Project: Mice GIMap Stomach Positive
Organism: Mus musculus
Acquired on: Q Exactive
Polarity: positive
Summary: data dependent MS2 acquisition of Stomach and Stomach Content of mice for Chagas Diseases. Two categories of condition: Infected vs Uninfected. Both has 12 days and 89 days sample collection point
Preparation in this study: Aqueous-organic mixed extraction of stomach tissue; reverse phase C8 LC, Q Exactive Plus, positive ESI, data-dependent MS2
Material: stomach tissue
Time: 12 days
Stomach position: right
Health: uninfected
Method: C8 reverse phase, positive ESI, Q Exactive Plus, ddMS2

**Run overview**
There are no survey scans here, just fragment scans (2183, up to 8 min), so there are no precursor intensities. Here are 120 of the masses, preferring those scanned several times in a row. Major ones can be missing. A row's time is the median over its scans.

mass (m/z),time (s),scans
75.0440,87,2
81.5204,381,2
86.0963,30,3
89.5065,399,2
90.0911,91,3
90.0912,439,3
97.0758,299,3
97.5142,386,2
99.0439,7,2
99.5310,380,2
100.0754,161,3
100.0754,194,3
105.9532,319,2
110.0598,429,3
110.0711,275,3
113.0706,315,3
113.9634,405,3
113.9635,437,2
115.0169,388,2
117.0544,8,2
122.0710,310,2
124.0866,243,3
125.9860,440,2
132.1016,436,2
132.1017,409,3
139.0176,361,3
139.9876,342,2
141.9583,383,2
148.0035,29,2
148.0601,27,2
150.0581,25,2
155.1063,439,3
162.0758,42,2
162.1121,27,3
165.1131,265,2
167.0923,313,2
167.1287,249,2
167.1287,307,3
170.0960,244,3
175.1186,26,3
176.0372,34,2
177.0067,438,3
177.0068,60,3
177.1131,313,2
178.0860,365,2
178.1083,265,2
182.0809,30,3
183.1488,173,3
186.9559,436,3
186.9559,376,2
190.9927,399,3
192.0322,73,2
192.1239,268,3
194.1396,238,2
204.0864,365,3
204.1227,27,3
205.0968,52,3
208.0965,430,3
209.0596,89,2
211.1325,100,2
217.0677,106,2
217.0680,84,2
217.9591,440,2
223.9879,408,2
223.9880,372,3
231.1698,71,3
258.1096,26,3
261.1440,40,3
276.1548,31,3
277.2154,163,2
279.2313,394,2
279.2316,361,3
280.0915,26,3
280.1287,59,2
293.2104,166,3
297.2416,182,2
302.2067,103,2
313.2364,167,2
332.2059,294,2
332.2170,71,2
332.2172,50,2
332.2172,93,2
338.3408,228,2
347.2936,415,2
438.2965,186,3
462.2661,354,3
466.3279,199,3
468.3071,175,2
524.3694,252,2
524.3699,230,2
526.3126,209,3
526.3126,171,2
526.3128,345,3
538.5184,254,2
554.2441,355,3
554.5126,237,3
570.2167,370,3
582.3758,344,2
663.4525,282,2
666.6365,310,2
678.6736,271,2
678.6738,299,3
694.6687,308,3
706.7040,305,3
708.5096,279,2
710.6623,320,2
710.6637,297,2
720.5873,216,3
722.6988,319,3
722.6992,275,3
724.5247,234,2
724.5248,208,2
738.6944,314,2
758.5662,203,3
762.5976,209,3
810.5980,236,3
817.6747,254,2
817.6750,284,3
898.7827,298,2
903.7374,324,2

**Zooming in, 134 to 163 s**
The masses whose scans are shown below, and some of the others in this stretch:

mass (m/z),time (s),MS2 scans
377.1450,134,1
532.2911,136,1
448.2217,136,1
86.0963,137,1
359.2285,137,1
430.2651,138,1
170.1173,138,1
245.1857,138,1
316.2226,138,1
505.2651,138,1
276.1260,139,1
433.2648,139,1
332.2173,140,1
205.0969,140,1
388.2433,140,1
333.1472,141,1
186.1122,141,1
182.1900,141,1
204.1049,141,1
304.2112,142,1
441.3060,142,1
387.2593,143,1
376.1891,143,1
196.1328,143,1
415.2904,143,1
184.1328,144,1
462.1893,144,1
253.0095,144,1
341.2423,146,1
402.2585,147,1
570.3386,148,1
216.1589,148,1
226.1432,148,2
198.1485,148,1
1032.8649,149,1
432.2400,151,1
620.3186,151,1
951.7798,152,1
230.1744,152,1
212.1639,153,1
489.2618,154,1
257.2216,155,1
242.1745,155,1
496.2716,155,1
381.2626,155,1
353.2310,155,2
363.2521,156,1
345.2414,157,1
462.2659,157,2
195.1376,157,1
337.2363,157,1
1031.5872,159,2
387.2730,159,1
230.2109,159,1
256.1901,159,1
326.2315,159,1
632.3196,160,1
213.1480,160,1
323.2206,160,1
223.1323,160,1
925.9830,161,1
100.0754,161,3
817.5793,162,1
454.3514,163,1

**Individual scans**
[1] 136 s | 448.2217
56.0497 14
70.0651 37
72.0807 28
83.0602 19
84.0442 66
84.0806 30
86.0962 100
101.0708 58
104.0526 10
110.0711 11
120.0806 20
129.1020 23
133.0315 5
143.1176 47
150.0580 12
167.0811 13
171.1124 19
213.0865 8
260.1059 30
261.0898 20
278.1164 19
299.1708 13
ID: Likely formula C18H33N5O6S ([M+H]+, ion C18H34N5O6S+). Class: Polypeptides.
Peaks:
  299.1708 C13H23N4O4+
  278.1164 C10H20N3O4S+
  261.0898 C10H17N2O4S+
  260.1059 C10H18N3O3S+
  213.0865 C9H13N2O4+
  171.1124 C8H15N2O2+
  167.0811 C8H11N2O2+
  150.0580 C5H12NO2S+
  143.1176 C7H15N2O+
  133.0315 C5H9O2S+
  129.1020 C6H13N2O+
  120.0806 C8H10N+
  110.0711 C5H8N3+
  104.0526 C4H10NS+
  101.0708 C4H9N2O+
  86.0962 C5H12N+
  84.0806 C5H10N+
  84.0442 C4H6NO+
  83.0602 C4H7N2+
  72.0807 C4H10N+
  70.0651 C4H8N+
  56.0497 C3H6N+
Ranked candidates for C18H33N5O6S [M+H]+:
  CSCCC(NC(=O)C(CCC(N)=O)NC(=O)C(CC(C)C)NC(=O)CN)C(=O)O (in silico) 0.11
  none of these 0.89

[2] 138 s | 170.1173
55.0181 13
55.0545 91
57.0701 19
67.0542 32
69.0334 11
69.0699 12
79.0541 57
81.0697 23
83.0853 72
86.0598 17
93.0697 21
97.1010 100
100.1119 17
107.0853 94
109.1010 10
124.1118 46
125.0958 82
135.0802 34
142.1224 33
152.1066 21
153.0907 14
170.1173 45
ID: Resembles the [M+H-H2O]+ spectrum of Azelaic acid (O=C(O)CCCCCCCC(=O)O, m/z 171.1016); the precursor differs by +HN -O. Ion formula C9H16NO2+. Most simply O replaced by NH (such as acid to amide), position undetermined. The link is tentative.
Peaks:
  170.1173 C9H16NO2+ precursor
  135.0802 C9H11O+ loss of H2O + NH3
  125.0958 C8H13O+ loss of CH3NO
  124.1118 C8H14N+ loss of CH2O2
  107.0853 C8H11+ loss of CH5NO2
  100.1119 C6H14N+ loss of C3H2O2
  97.1010 C7H13+ loss of C2H3NO2
  93.0697 C7H9+ loss of C2H7NO2
  86.0598 C4H8NO+ loss of C5H8O
  83.0853 C6H11+ loss of C3H5NO2
  81.0697 C6H9+ loss of C3H7NO2
  79.0541 C6H7+ loss of C3H9NO2
  69.0699 C5H9+
  69.0334 C4H5O+
  67.0542 C5H7+
  55.0545 C4H7+
  55.0181 C3H3O+

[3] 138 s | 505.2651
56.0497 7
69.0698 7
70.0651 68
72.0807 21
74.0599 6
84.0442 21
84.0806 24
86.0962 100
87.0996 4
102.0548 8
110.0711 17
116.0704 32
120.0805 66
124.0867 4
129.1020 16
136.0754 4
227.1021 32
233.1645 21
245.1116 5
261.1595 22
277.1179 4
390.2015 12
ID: Likely formula C25H36N4O7 ([M+H]+, ion C25H37N4O7+).
Peaks:
  390.2015 C20H28N3O5+
  261.1595 C15H21N2O2+
  233.1645 C14H21N2O+
  227.1021 C10H15N2O4+
  129.1020 C6H13N2O+
  124.0867 C6H10N3+
  120.0805 C8H10N+
  116.0704 C5H10NO2+
  110.0711 C5H8N3+
  102.0548 C4H8NO2+
  86.0962 C5H12N+
  84.0806 C5H10N+
  84.0442 C4H6NO+
  74.0599 C3H8NO+
  72.0807 C4H10N+
  70.0651 C4H8N+
  69.0698 C5H9+
  56.0497 C3H6N+
Ranked candidates for C25H36N4O7 [M+H]+:
  CCC(C)C(N)C(=O)NC(Cc1ccccc1)C(=O)NC(CCC(=O)O)C(=O)N1CCCC1C(=O)O (in silico) 0.19
  none of these 0.81

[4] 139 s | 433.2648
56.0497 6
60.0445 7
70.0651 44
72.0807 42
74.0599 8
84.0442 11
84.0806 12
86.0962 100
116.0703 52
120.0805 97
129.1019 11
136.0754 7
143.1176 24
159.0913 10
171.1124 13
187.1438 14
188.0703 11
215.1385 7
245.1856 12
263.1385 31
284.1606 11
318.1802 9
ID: Tentative composition C19H37N4O7+.
Peaks:
  318.1802 C17H24N3O3+
  284.1606 C13H22N3O4+
  245.1856 C12H25N2O3+
  215.1385 C10H19N2O3+
  188.0703 C11H10NO2+
  187.1438 C9H19N2O2+
  171.1124 C8H15N2O2+
  159.0913 C10H11N2+
  143.1176 C7H15N2O+
  136.0754 C8H10NO+
  129.1019 C6H13N2O+
  120.0805 C8H10N+
  116.0703 C5H10NO2+
  86.0962 C5H12N+
  84.0806 C5H10N+
  84.0442 C4H6NO+
  74.0599 C3H8NO+
  72.0807 C4H10N+
  70.0651 C4H8N+
  60.0445 C2H6NO+
  56.0497 C3H6N+

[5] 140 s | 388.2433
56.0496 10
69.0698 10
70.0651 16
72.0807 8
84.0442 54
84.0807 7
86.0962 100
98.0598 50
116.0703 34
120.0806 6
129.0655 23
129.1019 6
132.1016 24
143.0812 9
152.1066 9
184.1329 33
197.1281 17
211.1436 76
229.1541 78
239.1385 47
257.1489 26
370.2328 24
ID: Likely formula C18H33N3O6 ([M+H]+, ion C18H34N3O6+).
Peaks:
  370.2328 C18H32N3O5+ loss of H2O
  257.1489 C12H21N2O4+
  239.1385 C12H19N2O3+
  229.1541 C11H21N2O3+
  211.1436 C11H19N2O2+
  197.1281 C10H17N2O2+
  184.1329 C10H18NO2+
  152.1066 C9H14NO+
  143.0812 C6H11N2O2+
  132.1016 C6H14NO2+
  129.1019 C6H13N2O+
  129.0655 C5H9N2O2+
  120.0806 C8H10N+
  116.0703 C5H10NO2+
  98.0598 C5H8NO+
  86.0962 C5H12N+
  84.0807 C5H10N+
  84.0442 C4H6NO+
  72.0807 C4H10N+
  70.0651 C4H8N+
  69.0698 C5H9+
  56.0496 C3H6N+

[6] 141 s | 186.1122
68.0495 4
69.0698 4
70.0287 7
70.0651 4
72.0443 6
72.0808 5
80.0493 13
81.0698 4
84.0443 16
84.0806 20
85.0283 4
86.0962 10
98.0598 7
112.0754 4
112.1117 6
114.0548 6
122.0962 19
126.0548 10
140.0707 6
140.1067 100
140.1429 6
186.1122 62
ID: Composition C9H16NO3+; not identified further.
Peaks:
  186.1122 C9H16NO3+ precursor
  140.1067 C8H14NO+ loss of CH2O2
  140.0707 C7H10NO2+ loss of C2H6O
  126.0548 C6H8NO2+ loss of C3H8O
  122.0962 C8H12N+ loss of CH2O2 + H2O
  114.0548 C5H8NO2+ loss of C4H8O
  112.1117 C7H14N+ loss of C2H2O3
  98.0598 C5H8NO+ loss of C4H8O2
  86.0962 C5H12N+
  85.0283 C4H5O2+
  84.0806 C5H10N+
  84.0443 C4H6NO+
  81.0698 C6H9+
  80.0493 C5H6N+
  72.0808 C4H10N+
  72.0443 C3H6NO+
  70.0651 C4H8N+
  70.0287 C3H4NO+

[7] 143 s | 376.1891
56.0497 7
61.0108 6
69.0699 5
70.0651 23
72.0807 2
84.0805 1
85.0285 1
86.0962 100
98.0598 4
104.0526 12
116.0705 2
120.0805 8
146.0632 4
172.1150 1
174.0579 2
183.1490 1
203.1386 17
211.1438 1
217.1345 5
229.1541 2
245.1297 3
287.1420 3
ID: Likely formula C16H29N3O5S ([M+H]+, ion C16H30N3O5S+). Class: Carboxylic acids and derivatives.
Peaks:
  203.1386 C9H19N2O3+
  120.0805 C8H10N+
  104.0526 C4H10NS+
  86.0962 C5H12N+
  70.0651 C4H8N+
  69.0699 C5H9+
  61.0108 C2H5S+
  56.0497 C3H6N+
Ranked candidates for C16H29N3O5S [M+H]+:
  CSCCC(NC(C)=O)C(=O)NC(CC(C)C)C(=O)NC(C)C(=O)O (in silico) 0.10
  COC(=O)CNC(=O)C(CC(C)C)NC(=O)C(CCSC)NC(C)=O (in silico) 0.04
  none of these 0.86

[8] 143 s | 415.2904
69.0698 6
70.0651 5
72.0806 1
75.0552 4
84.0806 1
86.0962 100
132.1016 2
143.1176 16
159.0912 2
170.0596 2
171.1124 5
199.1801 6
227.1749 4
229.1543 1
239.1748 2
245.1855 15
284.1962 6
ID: Tentatively CC(C)CC(NC(=O)C(CC(C)C)NC(=O)C(NC(=O)C(C)N)C(C)C)C(=O)O or a related isomer (C20H38N4O5, [M+H]+).
Peaks:
  284.1962 C14H26N3O3+
  245.1855 C12H25N2O3+
  199.1801 C11H23N2O+
  171.1124 C8H15N2O2+
  143.1176 C7H15N2O+
  86.0962 C5H12N+
  70.0651 C4H8N+
  69.0698 C5H9+

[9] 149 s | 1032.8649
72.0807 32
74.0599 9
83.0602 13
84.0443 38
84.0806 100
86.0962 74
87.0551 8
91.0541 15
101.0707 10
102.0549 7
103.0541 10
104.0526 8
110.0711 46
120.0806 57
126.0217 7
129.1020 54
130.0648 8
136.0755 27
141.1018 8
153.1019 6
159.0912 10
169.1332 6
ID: Fragments with one fitting formula: 169.1332 C9H17N2O+, 159.0912 C10H11N2+, 153.1019 C8H13N2O+, 141.1018 C7H13N2O+, 136.0755 C8H10NO+, 130.0648 C9H8N+, 129.1020 C6H13N2O+, 120.0806 C8H10N+, 110.0711 C5H8N3+, 103.0541 C8H7+, 102.0549 C4H8NO2+, 101.0707 C4H9N2O+, 91.0541 C7H7+, 87.0551 C3H7N2O+, 86.0962 C5H12N+, 84.0806 C5H10N+, 84.0443 C4H6NO+, 83.0602 C4H7N2+, 74.0599 C3H8NO+, 72.0807 C4H10N+. Often a marker: 136.0755 (tyrosine immonium), 120.0806 (phenylalanine immonium), 110.0711 (histidine immonium); isomers are possible.

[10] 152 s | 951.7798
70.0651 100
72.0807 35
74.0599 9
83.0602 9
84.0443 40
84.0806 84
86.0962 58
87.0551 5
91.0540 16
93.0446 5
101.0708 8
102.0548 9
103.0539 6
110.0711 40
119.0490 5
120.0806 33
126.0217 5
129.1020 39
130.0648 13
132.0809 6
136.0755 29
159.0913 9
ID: Fragments with one fitting formula: 159.0913 C10H11N2+, 136.0755 C8H10NO+, 132.0809 C9H10N+, 130.0648 C9H8N+, 129.1020 C6H13N2O+, 120.0806 C8H10N+, 110.0711 C5H8N3+, 103.0539 C8H7+, 102.0548 C4H8NO2+, 101.0708 C4H9N2O+, 93.0446 C5H5N2+, 91.0540 C7H7+, 86.0962 C5H12N+, 84.0806 C5H10N+, 84.0443 C4H6NO+, 83.0602 C4H7N2+, 74.0599 C3H8NO+, 72.0807 C4H10N+, 70.0651 C4H8N+. Often a marker: 136.0755 (tyrosine immonium), 120.0806 (phenylalanine immonium), 110.0711 (histidine immonium); isomers are possible.

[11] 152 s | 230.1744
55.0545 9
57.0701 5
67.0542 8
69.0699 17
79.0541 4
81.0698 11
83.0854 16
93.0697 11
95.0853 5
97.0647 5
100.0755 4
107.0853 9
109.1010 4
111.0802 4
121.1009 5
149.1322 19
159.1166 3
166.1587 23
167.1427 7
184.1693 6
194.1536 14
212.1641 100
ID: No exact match. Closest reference: Dodecanedioic acid, O=C(O)CCCCCCCCCCC(=O)O ([M+H]+ 231.1591), shifted by -0.9840 (+HN -O). Likely C12H23NO3, observed as [M+H]+. The link is tentative.
Peaks:
  212.1641 C12H22NO2+ loss of H2O
  194.1536 C12H20NO+ loss of 2 H2O
  184.1693 C11H22NO+ loss of CH2O2
  167.1427 C11H19O+ loss of CH5NO2
  166.1587 C11H20N+ loss of CH2O2 + H2O
  159.1166 C12H15+
  149.1322 C11H17+
  121.1009 C9H13+
  111.0802 C7H11O+
  109.1010 C8H13+
  107.0853 C8H11+
  100.0755 C5H10NO+
  97.0647 C6H9O+
  95.0853 C7H11+
  93.0697 C7H9+
  83.0854 C6H11+
  81.0698 C6H9+
  79.0541 C6H7+
  69.0699 C5H9+
  67.0542 C5H7+
  57.0701 C4H9+
  55.0545 C4H7+

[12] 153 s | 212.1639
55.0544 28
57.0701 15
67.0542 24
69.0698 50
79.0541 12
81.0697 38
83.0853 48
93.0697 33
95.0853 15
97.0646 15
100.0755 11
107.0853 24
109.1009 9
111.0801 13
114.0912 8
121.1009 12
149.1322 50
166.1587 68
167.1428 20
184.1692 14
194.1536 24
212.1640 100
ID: Appears at about the same time as scan 11, and together they fit one molecule, C12H23NO3, as [M+H]+ there and [M+H-H2O]+ here. That would make the ion C12H22NO2+.
Peaks:
  212.1640 C12H22NO2+ precursor
  167.1428 C11H19O+ loss of CH3NO
  166.1587 C11H20N+ loss of CH2O2
  149.1322 C11H17+ loss of CH5NO2
  121.1009 C9H13+ loss of C3H9NO2
  114.0912 C6H12NO+ loss of C6H10O
  111.0801 C7H11O+
  109.1009 C8H13+
  107.0853 C8H11+
  97.0646 C6H9O+
  95.0853 C7H11+
  93.0697 C7H9+
  83.0853 C6H11+
  81.0697 C6H9+
  79.0541 C6H7+
  69.0698 C5H9+
  67.0542 C5H7+
  57.0701 C4H9+
  55.0544 C4H7+

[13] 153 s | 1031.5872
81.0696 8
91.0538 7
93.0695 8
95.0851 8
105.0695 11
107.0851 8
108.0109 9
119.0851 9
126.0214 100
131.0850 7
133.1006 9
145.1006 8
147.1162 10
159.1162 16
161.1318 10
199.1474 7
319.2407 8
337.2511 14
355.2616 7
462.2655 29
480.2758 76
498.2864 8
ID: Composition C52H91N2O14S2+; not identified further.
Peaks:
  462.2655 C26H40NO4S+
  355.2616 C24H35O2+
  199.1474 C15H19+
  161.1318 C12H17+
  159.1162 C12H15+
  147.1162 C11H15+
  145.1006 C11H13+
  133.1006 C10H13+
  131.0850 C10H11+
  126.0214 C2H8NO3S+
  119.0851 C9H11+
  108.0109 C2H6NO2S+
  107.0851 C8H11+
  105.0695 C8H9+
  95.0851 C7H11+
  93.0695 C7H9+
  91.0538 C7H7+
  81.0696 C6H9+

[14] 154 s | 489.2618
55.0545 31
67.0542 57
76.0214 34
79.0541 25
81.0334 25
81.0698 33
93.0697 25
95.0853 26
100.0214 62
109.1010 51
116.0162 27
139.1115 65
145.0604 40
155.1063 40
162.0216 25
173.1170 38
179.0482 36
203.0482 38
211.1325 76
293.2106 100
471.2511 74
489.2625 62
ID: Tentative composition C23H41N2O7S+. Another ion of the same compound would help confirm this.
Peaks:
  489.2625 C23H41N2O7S+ precursor
  471.2511 C23H39N2O6S+ loss of H2O
  293.2106 C18H29O3+
  211.1325 C12H19O3+
  173.1170 C9H17O3+
  162.0216 C5H8NO3S+
  155.1063 C9H15O2+
  145.0604 C5H9N2O3+
  139.1115 C9H15O+
  116.0162 C4H6NOS+
  109.1010 C8H13+
  100.0214 C4H6NS+
  95.0853 C7H11+
  93.0697 C7H9+
  81.0698 C6H9+
  81.0334 C5H5O+
  79.0541 C6H7+
  76.0214 C2H6NS+
  67.0542 C5H7+
  55.0545 C4H7+

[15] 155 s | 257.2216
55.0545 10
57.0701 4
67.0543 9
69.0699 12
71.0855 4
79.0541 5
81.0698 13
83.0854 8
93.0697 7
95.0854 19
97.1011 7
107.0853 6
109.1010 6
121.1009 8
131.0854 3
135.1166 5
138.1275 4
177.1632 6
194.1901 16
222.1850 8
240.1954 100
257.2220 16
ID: Likely formula C14H28N2O2 ([M+H]+, ion C14H29N2O2+).
Peaks:
  257.2220 C14H29N2O2+ precursor
  240.1954 C14H26NO2+ loss of NH3
  222.1850 C14H24NO+ loss of H2O + NH3
  194.1901 C13H24N+ loss of CH5NO2
  177.1632 C13H21+
  138.1275 C9H16N+
  135.1166 C10H15+
  121.1009 C9H13+
  109.1010 C8H13+
  107.0853 C8H11+
  97.1011 C7H13+
  95.0854 C7H11+
  93.0697 C7H9+
  83.0854 C6H11+
  81.0698 C6H9+
  79.0541 C6H7+
  69.0699 C5H9+
  67.0543 C5H7+
  57.0701 C4H9+
  55.0545 C4H7+
Ranked candidates:
  tetradecanediamide, NC(=O)CCCCCCCCCCCCC(N)=O as [M+H]+ 0.44
  13-cyanotridecanoic acid, N#CCCCCCCCCCCCCC(=O)O as [M+NH4]+ 0.07
  none of these 0.49

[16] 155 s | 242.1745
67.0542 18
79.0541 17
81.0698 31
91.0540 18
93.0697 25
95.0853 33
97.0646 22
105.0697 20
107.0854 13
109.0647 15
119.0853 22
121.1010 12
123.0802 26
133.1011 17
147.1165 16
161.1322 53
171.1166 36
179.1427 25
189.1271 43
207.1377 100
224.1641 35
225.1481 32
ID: Composition C13H24NO3+; not identified further.
Peaks:
  225.1481 C13H21O3+ loss of NH3
  224.1641 C13H22NO2+ loss of H2O
  207.1377 C13H19O2+ loss of H2O + NH3
  189.1271 C13H17O+ loss of 2 H2O + NH3
  179.1427 C12H19O+ loss of CH5NO2
  171.1166 C13H15+
  161.1322 C12H17+
  147.1165 C11H15+
  133.1011 C10H13+
  123.0802 C8H11O+
  121.1010 C9H13+
  119.0853 C9H11+
  109.0647 C7H9O+
  107.0854 C8H11+
  105.0697 C8H9+
  97.0646 C6H9O+
  95.0853 C7H11+
  93.0697 C7H9+
  91.0540 C7H7+
  81.0698 C6H9+
  79.0541 C6H7+
  67.0542 C5H7+

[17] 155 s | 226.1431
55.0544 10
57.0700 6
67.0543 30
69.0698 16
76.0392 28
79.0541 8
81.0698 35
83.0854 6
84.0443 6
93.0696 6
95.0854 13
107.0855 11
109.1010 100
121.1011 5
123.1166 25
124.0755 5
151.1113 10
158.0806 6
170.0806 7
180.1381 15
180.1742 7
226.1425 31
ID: Composition C12H20NO3+; not identified further. Class: Carboxylic acids and derivatives.
Peaks:
  226.1425 C12H20NO3+ precursor
  180.1381 C11H18NO+ loss of CH2O2
  170.0806 C8H12NO3+ loss of C4H8
  158.0806 C7H12NO3+ loss of C5H8
  151.1113 C10H15O+ loss of C2H5NO2
  124.0755 C7H10NO+
  123.1166 C9H15+
  121.1011 C9H13+
  109.1010 C8H13+
  107.0855 C8H11+
  95.0854 C7H11+
  93.0696 C7H9+
  84.0443 C4H6NO+
  83.0854 C6H11+
  81.0698 C6H9+
  79.0541 C6H7+
  76.0392 C2H6NO2+
  69.0698 C5H9+
  67.0543 C5H7+
  57.0700 C4H9+
  55.0544 C4H7+

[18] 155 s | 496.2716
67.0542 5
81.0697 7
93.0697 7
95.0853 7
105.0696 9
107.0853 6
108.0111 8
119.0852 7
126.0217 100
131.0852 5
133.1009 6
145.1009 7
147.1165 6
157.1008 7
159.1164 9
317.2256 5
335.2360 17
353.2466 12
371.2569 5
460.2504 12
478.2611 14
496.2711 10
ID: Likely formula C26H41NO6S ([M+H]+, ion C26H42NO6S+).
Peaks:
  496.2711 C26H42NO6S+ precursor
  478.2611 C26H40NO5S+ loss of H2O
  460.2504 C26H38NO4S+ loss of 2 H2O
  371.2569 C24H35O3+
  353.2466 C24H33O2+
  335.2360 C24H31O+
  317.2256 C24H29+
  159.1164 C12H15+
  157.1008 C12H13+
  147.1165 C11H15+
  145.1009 C11H13+
  133.1009 C10H13+
  131.0852 C10H11+
  126.0217 C2H8NO3S+
  119.0852 C9H11+
  108.0111 C2H6NO2S+
  107.0853 C8H11+
  105.0696 C8H9+
  95.0853 C7H11+
  93.0697 C7H9+
  81.0697 C6H9+
  67.0542 C5H7+

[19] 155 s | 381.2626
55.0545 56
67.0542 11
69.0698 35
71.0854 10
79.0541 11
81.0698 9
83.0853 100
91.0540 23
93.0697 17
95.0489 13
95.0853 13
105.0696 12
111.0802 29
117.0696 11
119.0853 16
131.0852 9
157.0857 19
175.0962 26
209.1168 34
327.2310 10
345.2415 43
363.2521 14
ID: Composition C22H37O5+; not identified further.
Peaks:
  363.2521 C22H35O4+ loss of H2O
  345.2415 C22H33O3+ loss of 2 H2O
  327.2310 C22H31O2+ loss of 3 H2O
  209.1168 C12H17O3+
  175.0962 C8H15O4+
  157.0857 C8H13O3+
  131.0852 C10H11+
  119.0853 C9H11+
  117.0696 C9H9+
  111.0802 C7H11O+
  105.0696 C8H9+
  95.0853 C7H11+
  95.0489 C6H7O+
  93.0697 C7H9+
  91.0540 C7H7+
  83.0853 C6H11+
  81.0698 C6H9+
  79.0541 C6H7+
  71.0854 C5H11+
  69.0698 C5H9+
  67.0542 C5H7+
  55.0545 C4H7+

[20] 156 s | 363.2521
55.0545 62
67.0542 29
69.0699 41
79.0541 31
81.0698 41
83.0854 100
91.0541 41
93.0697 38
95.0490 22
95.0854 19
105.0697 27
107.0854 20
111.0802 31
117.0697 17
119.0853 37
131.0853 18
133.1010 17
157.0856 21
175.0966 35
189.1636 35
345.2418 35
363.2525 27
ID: Composition C22H35O4+; not identified further.
Peaks:
  363.2525 C22H35O4+ precursor
  345.2418 C22H33O3+ loss of H2O
  189.1636 C14H21+
  175.0966 C8H15O4+
  157.0856 C8H13O3+
  133.1010 C10H13+
  131.0853 C10H11+
  119.0853 C9H11+
  117.0697 C9H9+
  111.0802 C7H11O+
  107.0854 C8H11+
  105.0697 C8H9+
  95.0854 C7H11+
  95.0490 C6H7O+
  93.0697 C7H9+
  91.0541 C7H7+
  83.0854 C6H11+
  81.0698 C6H9+
  79.0541 C6H7+
  69.0699 C5H9+
  67.0542 C5H7+
  55.0545 C4H7+
Ranked candidates for C22H36O5 [M+H-H2O]+:
  Dihomo-PGI2, CCCCCC(O)C=CC1C(O)CC2OC(=CCCCCCC(=O)O)CC21 0.08
  none of these 0.92

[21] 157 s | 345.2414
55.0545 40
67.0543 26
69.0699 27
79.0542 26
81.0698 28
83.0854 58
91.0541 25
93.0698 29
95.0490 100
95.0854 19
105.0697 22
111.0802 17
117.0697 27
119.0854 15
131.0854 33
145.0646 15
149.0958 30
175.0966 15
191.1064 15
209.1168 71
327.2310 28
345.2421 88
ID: Composition C22H33O3+; not identified further.
Peaks:
  345.2421 C22H33O3+ precursor
  327.2310 C22H31O2+ loss of H2O
  209.1168 C12H17O3+
  191.1064 C12H15O2+
  149.0958 C10H13O+
  145.0646 C10H9O+
  131.0854 C10H11+
  119.0854 C9H11+
  117.0697 C9H9+
  111.0802 C7H11O+
  105.0697 C8H9+
  95.0854 C7H11+
  95.0490 C6H7O+
  93.0698 C7H9+
  91.0541 C7H7+
  83.0854 C6H11+
  81.0698 C6H9+
  79.0542 C6H7+
  69.0699 C5H9+
  67.0543 C5H7+
  55.0545 C4H7+

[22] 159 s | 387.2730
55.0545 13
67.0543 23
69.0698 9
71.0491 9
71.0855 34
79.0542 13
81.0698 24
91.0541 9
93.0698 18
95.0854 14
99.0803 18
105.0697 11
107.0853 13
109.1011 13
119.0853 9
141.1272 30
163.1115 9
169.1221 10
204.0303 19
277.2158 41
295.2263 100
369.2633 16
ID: Likely formula C21H38O6 ([M+H]+, ion C21H39O6+).
Peaks:
  369.2633 C21H37O5+ loss of H2O
  295.2263 C18H31O3+ loss of C3H8O3
  277.2158 C18H29O2+
  169.1221 C10H17O2+
  163.1115 C11H15O+
  141.1272 C9H17O+
  119.0853 C9H11+
  109.1011 C8H13+
  107.0853 C8H11+
  105.0697 C8H9+
  99.0803 C6H11O+
  95.0854 C7H11+
  93.0698 C7H9+
  91.0541 C7H7+
  81.0698 C6H9+
  79.0542 C6H7+
  71.0855 C5H11+
  71.0491 C4H7O+
  69.0698 C5H9+
  67.0543 C5H7+
  55.0545 C4H7+

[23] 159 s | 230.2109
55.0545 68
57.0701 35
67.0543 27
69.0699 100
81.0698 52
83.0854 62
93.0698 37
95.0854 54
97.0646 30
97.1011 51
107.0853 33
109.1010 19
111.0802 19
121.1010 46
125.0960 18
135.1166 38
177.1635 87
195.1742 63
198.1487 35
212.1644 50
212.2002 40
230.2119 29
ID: Likely formula C13H27NO2 ([M+H]+, ion C13H28NO2+).
Peaks:
  230.2119 C13H28NO2+ precursor
  212.2002 C13H26NO+ loss of H2O
  195.1742 C13H23O+ loss of H2O + NH3
  177.1635 C13H21+ loss of 2 H2O + NH3
  135.1166 C10H15+
  125.0960 C8H13O+
  121.1010 C9H13+
  111.0802 C7H11O+
  109.1010 C8H13+
  107.0853 C8H11+
  97.1011 C7H13+
  97.0646 C6H9O+
  95.0854 C7H11+
  93.0698 C7H9+
  83.0854 C6H11+
  81.0698 C6H9+
  69.0699 C5H9+
  67.0543 C5H7+
  57.0701 C4H9+
  55.0545 C4H7+
Ranked candidates for C13H27NO2 [M+H]+:
  NC(=O)CCCCCCCCCCCCO (in silico) 0.07
  13-amino-tridecanoic acid, NCCCCCCCCCCCCC(=O)O 0.05
  12-aminotridecanoic acid, CC(N)CCCCCCCCCCC(=O)O 0.05
  none of these 0.83

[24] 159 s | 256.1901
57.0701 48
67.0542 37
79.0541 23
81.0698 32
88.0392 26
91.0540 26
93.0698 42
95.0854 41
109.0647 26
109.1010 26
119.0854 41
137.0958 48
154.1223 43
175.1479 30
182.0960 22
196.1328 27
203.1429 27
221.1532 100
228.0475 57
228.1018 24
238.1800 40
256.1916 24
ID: Composition C14H26NO3+; not identified further.
Peaks:
  256.1916 C14H26NO3+ precursor
  238.1800 C14H24NO2+ loss of H2O
  221.1532 C14H21O2+ loss of H2O + NH3
  203.1429 C14H19O+ loss of 2 H2O + NH3
  196.1328 C11H18NO2+ loss of C3H8O
  175.1479 C13H19+
  154.1223 C9H16NO+
  137.0958 C9H13O+
  119.0854 C9H11+
  109.1010 C8H13+
  109.0647 C7H9O+
  95.0854 C7H11+
  93.0698 C7H9+
  91.0540 C7H7+
  81.0698 C6H9+
  79.0541 C6H7+
  67.0542 C5H7+
  57.0701 C4H9+

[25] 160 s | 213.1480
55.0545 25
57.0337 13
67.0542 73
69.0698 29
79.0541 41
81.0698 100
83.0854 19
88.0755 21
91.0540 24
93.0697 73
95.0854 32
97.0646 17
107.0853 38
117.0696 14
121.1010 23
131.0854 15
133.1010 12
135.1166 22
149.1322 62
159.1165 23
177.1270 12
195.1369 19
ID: Composition C12H21O3+; not identified further.
Peaks:
  195.1369 C12H19O2+ loss of H2O
  177.1270 C12H17O+ loss of 2 H2O
  159.1165 C12H15+ loss of 3 H2O
  149.1322 C11H17+ loss of CH2O2 + H2O
  135.1166 C10H15+ loss of C2H6O3
  133.1010 C10H13+
  131.0854 C10H11+
  121.1010 C9H13+ loss of C3H8O3
  117.0696 C9H9+
  107.0853 C8H11+
  97.0646 C6H9O+
  95.0854 C7H11+
  93.0697 C7H9+
  91.0540 C7H7+
  83.0854 C6H11+
  81.0698 C6H9+
  79.0541 C6H7+
  69.0698 C5H9+
  67.0542 C5H7+
  57.0337 C3H5O+
  55.0545 C4H7+

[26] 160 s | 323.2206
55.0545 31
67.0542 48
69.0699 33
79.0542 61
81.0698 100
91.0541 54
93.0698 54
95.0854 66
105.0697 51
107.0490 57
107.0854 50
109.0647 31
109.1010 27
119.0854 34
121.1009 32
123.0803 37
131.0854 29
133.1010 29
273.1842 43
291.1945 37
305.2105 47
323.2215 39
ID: Composition C19H31O4+; not identified further.
Peaks:
  323.2215 C19H31O4+ precursor
  305.2105 C19H29O3+ loss of H2O
  291.1945 C18H27O3+ loss of CH4O
  273.1842 C18H25O2+
  133.1010 C10H13+
  131.0854 C10H11+
  123.0803 C8H11O+
  121.1009 C9H13+
  119.0854 C9H11+
  109.1010 C8H13+
  109.0647 C7H9O+
  107.0854 C8H11+
  107.0490 C7H7O+
  105.0697 C8H9+
  95.0854 C7H11+
  93.0698 C7H9+
  91.0541 C7H7+
  81.0698 C6H9+
  79.0542 C6H7+
  69.0699 C5H9+
  67.0542 C5H7+
  55.0545 C4H7+

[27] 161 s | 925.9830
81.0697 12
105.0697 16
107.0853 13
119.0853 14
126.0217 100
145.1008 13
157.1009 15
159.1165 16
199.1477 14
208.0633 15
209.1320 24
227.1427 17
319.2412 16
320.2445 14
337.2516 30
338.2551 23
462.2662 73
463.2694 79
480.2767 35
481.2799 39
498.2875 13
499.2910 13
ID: Fragments with one fitting formula: 159.1165 C12H15+, 157.1009 C12H13+, 145.1008 C11H13+, 119.0853 C9H11+, 107.0853 C8H11+, 105.0697 C8H9+, 81.0697 C6H9+.

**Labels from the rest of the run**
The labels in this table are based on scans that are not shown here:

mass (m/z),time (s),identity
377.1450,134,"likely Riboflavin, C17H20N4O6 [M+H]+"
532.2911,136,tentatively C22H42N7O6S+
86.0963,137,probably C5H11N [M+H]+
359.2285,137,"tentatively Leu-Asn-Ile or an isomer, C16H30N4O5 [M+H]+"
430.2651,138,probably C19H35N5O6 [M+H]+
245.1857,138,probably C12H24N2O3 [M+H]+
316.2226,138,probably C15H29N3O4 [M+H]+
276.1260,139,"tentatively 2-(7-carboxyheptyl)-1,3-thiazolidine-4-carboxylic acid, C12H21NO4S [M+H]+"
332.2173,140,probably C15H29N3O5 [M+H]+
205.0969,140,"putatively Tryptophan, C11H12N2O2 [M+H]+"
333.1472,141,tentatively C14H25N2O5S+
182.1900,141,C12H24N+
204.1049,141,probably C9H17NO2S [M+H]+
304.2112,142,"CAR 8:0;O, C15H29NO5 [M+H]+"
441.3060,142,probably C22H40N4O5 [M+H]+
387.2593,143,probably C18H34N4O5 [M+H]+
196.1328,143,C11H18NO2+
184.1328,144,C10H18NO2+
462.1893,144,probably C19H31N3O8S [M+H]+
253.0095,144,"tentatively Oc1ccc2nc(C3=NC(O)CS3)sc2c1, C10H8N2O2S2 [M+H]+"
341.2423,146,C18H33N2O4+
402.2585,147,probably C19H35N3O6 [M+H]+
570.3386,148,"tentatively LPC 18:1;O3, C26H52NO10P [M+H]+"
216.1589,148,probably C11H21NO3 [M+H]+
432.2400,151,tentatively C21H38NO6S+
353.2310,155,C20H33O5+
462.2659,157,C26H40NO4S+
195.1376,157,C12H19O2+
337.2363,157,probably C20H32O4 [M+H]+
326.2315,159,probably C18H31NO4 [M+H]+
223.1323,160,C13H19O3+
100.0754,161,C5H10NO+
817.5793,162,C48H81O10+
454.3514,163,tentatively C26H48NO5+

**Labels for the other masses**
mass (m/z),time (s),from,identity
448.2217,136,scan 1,probably C18H33N5O6S [M+H]+
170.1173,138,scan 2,C9H16NO2+
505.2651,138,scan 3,probably C25H36N4O7 [M+H]+
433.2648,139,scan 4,tentatively C19H37N4O7+
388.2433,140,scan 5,probably C18H33N3O6 [M+H]+
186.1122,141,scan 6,C9H16NO3+
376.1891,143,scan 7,probably C16H29N3O5S [M+H]+
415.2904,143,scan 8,"tentatively CC(C)CC(NC(=O)C(CC(C)C)NC(=O)C(NC(=O)C(C)N)C(C)C)C(=O)O or an isomer, C20H38N4O5 [M+H]+"
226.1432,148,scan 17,C12H20NO3+
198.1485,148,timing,probably [M+H-H2O]+ of the molecule that gives 216.1589 (C11H21NO3)
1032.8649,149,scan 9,not assigned
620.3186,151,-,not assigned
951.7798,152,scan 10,not assigned
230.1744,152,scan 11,probably C12H23NO3 [M+H]+
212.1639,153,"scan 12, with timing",probably [M+H-H2O]+ of the molecule that gives 230.1744 (C12H23NO3)
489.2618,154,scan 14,tentatively C23H41N2O7S+
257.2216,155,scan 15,probably C14H28N2O2 [M+H]+
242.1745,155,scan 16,C13H24NO3+
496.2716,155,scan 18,probably C26H41NO6S [M+H]+
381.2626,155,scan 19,C22H37O5+
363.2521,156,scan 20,C22H35O4+
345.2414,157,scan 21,C22H33O3+
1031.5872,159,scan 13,C52H91N2O14S2+
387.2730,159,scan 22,probably C21H38O6 [M+H]+
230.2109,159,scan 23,probably C13H27NO2 [M+H]+
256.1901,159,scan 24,C14H26NO3+
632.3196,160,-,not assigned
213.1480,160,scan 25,C12H21O3+
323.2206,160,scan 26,C19H31O4+
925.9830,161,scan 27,not assigned

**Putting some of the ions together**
- At 148 s, 2 masses probably come from one molecule, C11H21NO3: 216.1589 [M+H]+ and 198.1485 [M+H-H2O]+.
- At 152 s, 2 masses probably come from one molecule, C12H23NO3: 230.1744 [M+H]+ and 212.1639 [M+H-H2O]+.